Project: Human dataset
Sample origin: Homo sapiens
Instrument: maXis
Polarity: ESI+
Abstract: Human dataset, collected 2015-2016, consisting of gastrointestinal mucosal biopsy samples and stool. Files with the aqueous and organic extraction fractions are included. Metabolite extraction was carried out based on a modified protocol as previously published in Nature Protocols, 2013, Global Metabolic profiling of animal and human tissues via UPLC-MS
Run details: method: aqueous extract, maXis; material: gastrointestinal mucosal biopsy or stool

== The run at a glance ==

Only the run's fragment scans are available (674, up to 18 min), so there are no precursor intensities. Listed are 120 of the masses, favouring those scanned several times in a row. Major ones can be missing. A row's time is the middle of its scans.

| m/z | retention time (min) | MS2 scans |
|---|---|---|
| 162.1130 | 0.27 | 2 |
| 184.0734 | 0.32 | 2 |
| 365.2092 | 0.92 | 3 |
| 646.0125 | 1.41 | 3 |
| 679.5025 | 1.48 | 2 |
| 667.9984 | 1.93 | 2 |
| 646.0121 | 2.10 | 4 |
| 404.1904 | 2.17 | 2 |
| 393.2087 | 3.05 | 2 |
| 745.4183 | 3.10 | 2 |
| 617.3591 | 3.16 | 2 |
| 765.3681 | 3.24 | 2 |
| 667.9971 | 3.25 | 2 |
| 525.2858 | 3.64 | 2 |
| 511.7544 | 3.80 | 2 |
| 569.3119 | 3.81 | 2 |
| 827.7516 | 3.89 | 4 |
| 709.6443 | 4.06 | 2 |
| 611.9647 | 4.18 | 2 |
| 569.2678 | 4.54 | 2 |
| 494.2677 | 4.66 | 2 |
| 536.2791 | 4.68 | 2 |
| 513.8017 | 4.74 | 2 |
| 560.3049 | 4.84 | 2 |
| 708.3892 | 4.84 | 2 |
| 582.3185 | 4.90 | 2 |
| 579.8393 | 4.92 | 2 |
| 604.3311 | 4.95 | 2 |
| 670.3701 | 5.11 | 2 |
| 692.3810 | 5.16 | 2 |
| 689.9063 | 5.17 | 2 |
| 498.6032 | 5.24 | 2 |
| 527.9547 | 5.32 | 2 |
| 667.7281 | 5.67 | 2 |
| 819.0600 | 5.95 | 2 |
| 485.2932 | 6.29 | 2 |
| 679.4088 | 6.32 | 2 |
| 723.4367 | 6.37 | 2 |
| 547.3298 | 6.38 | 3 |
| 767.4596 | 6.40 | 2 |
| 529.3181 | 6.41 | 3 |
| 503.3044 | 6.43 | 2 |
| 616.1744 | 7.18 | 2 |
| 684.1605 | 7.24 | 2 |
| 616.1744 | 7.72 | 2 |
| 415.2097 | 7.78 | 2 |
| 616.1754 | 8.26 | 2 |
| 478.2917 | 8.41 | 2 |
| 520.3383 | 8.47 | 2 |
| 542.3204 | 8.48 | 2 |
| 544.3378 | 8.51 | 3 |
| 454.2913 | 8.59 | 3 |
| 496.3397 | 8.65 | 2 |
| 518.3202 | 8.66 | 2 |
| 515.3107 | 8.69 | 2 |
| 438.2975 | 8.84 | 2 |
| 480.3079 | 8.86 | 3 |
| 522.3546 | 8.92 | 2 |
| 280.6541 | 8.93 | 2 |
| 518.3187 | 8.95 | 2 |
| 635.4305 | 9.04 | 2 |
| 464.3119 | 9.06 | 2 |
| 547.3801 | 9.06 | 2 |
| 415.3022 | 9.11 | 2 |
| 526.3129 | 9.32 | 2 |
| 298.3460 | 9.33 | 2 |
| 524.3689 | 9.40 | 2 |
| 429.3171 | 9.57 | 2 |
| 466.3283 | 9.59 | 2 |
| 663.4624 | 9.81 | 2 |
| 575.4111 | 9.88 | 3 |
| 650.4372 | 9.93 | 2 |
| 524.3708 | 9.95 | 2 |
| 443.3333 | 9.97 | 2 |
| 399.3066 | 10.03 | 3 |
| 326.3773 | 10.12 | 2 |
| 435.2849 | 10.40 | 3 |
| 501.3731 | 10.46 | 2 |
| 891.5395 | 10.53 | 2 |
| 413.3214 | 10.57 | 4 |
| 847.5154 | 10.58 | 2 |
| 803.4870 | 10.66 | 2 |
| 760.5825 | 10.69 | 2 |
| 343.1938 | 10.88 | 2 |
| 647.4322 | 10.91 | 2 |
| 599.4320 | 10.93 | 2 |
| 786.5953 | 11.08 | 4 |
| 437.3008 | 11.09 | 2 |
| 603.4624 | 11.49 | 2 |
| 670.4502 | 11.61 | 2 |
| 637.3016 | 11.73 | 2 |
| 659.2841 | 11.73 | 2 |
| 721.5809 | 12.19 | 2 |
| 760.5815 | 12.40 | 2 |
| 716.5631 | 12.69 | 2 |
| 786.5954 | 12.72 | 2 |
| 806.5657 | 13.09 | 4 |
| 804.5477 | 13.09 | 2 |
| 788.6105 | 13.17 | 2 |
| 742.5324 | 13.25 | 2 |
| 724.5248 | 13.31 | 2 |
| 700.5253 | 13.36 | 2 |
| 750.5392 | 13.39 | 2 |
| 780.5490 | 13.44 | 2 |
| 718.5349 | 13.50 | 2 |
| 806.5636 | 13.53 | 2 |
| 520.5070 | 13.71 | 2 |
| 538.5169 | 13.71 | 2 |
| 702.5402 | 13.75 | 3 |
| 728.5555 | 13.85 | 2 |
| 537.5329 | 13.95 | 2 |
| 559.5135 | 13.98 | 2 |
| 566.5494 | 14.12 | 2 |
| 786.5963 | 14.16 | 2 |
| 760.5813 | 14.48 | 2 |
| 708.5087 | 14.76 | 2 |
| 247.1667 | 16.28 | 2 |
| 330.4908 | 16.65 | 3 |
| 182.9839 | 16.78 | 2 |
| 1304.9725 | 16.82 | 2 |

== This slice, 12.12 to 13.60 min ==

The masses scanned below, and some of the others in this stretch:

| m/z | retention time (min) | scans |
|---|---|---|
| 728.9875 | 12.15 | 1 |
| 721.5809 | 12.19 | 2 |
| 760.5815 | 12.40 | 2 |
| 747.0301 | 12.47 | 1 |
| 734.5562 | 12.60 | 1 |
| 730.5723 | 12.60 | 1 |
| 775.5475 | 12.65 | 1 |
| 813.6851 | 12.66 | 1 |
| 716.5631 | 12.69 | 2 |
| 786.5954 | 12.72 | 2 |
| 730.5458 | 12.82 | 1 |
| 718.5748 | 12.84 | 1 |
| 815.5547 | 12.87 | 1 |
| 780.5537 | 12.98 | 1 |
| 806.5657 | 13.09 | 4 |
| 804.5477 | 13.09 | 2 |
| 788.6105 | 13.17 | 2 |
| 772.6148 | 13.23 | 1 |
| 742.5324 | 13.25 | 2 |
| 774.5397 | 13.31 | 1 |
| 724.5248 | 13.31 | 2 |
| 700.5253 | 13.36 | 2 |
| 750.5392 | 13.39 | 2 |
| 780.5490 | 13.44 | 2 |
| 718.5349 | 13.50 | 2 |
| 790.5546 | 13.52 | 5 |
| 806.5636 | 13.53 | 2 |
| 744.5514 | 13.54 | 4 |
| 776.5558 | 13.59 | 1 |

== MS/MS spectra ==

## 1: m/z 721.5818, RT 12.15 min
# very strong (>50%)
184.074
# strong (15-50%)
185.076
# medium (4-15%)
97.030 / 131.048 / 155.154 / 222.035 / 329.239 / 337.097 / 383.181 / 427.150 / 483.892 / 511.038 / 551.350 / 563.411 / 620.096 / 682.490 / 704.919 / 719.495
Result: Tentatively the lipid PC O-31:1 (C39H78NO7P, [M+NH4]+).
Peak formulas, by exact mass: 131.048 C9H7O+ | 155.154 C9H19N2+

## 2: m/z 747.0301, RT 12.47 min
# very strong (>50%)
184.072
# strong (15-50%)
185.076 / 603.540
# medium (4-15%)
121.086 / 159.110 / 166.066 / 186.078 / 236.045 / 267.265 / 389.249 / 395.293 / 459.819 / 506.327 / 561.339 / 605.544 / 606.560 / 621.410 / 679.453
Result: Small ions: 121.086 C5H13O3+.

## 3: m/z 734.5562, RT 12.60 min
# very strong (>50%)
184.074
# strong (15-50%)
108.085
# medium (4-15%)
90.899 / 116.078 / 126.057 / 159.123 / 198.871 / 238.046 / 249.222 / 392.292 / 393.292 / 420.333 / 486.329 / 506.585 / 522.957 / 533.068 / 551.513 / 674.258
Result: Small ions: 159.123 C6H15N4O+.

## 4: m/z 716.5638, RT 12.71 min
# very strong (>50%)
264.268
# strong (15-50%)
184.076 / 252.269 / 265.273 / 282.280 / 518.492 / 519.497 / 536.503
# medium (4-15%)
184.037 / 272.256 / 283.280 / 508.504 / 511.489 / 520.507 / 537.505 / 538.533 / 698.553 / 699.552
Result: Losses from the precursor: C6H12O6 to 536.503. Candidate ion formulas, none certain: C47H74NO4+ 0.27. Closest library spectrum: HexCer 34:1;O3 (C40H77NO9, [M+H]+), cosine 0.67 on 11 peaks; too weak to name it. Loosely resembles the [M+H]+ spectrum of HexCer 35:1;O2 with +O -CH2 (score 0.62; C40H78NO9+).

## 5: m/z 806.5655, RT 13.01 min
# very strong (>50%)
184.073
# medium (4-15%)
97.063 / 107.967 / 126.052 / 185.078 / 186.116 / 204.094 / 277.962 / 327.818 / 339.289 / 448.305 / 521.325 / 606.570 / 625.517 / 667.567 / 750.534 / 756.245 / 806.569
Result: Likely the lipid PC 38:6 (C46H80NO8P, [M+H]+).
Peak formulas, by exact mass: 184.073 C5H15NO4P+ | 339.289 C21H39O3+ | 448.305 C26H42NO5+ | 667.567 C44H75O4+ | 806.569 C46H81NO8P+ precursor

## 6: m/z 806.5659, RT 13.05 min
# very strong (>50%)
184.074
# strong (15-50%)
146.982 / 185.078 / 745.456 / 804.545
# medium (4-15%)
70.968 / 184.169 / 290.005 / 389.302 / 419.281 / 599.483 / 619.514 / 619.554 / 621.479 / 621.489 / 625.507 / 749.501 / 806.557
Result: Likely the lipid PC 38:6 (C46H80NO8P, [M+H]+).
Peak formulas, by exact mass: 184.169 C11H22NO+ | 389.302 C25H41O3+ | 621.479 C34H70O7P+

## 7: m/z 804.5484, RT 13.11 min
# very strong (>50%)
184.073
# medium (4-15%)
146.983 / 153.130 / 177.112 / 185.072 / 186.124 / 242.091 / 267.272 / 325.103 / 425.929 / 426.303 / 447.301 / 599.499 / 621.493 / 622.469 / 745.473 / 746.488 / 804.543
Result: Ion formula probably C46H79NO8P+.
Peak formulas, by exact mass: 146.983 C4H4O4P+ | 184.073 C5H15NO4P+ | 447.301 C27H44O3P+ | 599.499 C39H67O4+ | 745.473 C43H70O8P+ (loss of C3H9N) | 804.543 C46H79NO8P+ precursor

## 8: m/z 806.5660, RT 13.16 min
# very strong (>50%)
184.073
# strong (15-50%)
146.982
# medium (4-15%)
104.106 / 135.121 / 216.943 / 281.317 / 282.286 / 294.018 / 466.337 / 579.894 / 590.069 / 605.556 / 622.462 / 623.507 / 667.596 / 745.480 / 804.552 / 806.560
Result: Ion C46H81NO8P+, likely [M+H]+ of C46H80NO8P; structure open. Class: Glycerophospholipids.
Peak formulas, by exact mass: 104.106 C5H14NO+ | 146.982 C4H4O4P+ | 184.073 C5H15NO4P+ | 281.317 C20H41+ | 623.507 C41H67O4+ | 806.560 C46H81NO8P+ precursor

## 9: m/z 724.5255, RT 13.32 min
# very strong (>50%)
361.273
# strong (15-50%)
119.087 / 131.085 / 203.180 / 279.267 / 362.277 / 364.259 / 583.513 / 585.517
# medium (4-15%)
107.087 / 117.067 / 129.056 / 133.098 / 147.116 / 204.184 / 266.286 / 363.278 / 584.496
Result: Ion C41H75NO7P+, likely [M+H]+ of C41H74NO7P; structure open. Class: Glycerophospholipids.
Peak formulas, by exact mass: 131.085 C10H11+ | 147.116 C11H15+ | 203.180 C15H23+ | 279.267 C19H35O+ | 361.273 C23H37O3+ | 364.259 C18H39NO4P+

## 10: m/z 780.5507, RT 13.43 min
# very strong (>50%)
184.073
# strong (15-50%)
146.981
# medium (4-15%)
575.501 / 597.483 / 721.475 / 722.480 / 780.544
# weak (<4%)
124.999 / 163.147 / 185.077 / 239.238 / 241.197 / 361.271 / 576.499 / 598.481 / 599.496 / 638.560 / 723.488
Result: Ion formula probably C42H80NNaO8P+. Class: Glycerophospholipids.
Peak formulas, by exact mass: 146.981 C2H5NaO4P+ | 721.475 C39H71NaO8P+ (loss of C3H9N) | 780.544 C42H80NNaO8P+ precursor

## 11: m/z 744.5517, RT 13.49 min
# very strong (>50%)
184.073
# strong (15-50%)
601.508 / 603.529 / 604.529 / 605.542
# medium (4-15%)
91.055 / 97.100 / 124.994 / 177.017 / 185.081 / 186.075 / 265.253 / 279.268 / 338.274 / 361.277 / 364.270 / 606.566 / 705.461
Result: Ion formula probably C41H79NO8P+. Class: Glycerophospholipids.
Peak formulas, by exact mass: 91.055 C7H7+ | 97.100 C7H13+ | 177.017 C9H5O4+ | 184.073 C5H15NO4P+ | 185.081 C9H13O4+ | 265.253 C18H33O+ | 279.268 C19H35O+ | 603.529 C39H71O4+ | 604.529 C38H70NO4+

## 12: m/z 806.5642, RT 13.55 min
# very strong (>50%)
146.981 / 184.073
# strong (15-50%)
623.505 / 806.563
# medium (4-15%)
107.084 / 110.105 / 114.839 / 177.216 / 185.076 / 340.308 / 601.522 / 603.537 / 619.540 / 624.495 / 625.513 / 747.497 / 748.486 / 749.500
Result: Likely the lipid PC 38:6 (C46H80NO8P, [M+H]+).
Peak formulas, by exact mass: 184.073 C5H15NO4P+ | 623.505 C41H67O4+ | 747.497 C43H72O8P+ (loss of C3H9N) | 748.486 C42H71NO8P+ (loss of C4H10) | 806.563 C46H81NO8P+ precursor

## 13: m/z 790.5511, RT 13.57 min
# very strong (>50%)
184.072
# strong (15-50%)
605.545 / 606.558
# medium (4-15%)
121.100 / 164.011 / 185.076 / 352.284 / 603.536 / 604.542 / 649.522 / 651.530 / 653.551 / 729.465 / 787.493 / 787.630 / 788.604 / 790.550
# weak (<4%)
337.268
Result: Tentatively the lipid PS 36:1 (C42H80NO10P, [M+H]+).
Peak formulas, by exact mass: 121.100 C9H13+ | 164.011 C4H7NO4P+ | 184.072 C5H15NO4P+ | 352.284 C21H38NO3+ | 603.536 C39H71O4+ | 604.542 C35H75NO4P+ | 606.558 C35H77NO4P+ | 651.530 C36H76O7P+ | 653.551 C36H78O7P+ | 790.550 C42H81NO10P+ precursor

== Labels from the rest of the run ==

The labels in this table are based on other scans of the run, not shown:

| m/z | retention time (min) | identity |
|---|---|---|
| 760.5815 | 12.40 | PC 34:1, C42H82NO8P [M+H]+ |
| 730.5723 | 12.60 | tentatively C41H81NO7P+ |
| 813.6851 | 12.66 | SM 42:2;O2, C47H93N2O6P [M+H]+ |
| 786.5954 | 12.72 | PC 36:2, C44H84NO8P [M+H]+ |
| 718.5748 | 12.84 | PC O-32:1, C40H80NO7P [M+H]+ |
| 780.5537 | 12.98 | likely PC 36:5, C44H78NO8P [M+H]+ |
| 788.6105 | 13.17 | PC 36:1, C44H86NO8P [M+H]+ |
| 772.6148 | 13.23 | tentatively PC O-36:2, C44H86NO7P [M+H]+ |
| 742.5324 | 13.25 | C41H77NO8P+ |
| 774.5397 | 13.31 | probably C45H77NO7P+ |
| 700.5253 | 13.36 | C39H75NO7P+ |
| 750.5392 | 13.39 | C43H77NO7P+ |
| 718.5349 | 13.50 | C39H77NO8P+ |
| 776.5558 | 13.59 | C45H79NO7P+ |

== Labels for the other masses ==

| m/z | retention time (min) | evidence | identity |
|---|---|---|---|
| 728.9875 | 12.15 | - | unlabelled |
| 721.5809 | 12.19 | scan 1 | tentatively PC O-31:1, C39H78NO7P [M+NH4]+ |
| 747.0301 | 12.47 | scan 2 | unlabelled |
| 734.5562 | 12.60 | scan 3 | unlabelled |
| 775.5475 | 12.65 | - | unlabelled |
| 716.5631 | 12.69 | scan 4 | unlabelled |
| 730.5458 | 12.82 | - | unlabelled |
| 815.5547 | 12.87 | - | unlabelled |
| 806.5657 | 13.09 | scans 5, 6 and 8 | likely PC 38:6, C46H80NO8P [M+H]+ |
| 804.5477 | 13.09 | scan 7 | tentatively C46H79NO8P+ |
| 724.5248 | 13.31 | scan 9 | probably C41H74NO7P [M+H]+ |
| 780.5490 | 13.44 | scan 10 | tentatively C42H80NNaO8P+ |
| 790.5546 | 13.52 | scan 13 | tentatively PS 36:1, C42H80NO10P [M+H]+ |
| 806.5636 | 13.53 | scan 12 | likely PC 38:6, C46H80NO8P [M+H]+ |
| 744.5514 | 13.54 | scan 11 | tentatively C41H79NO8P+ |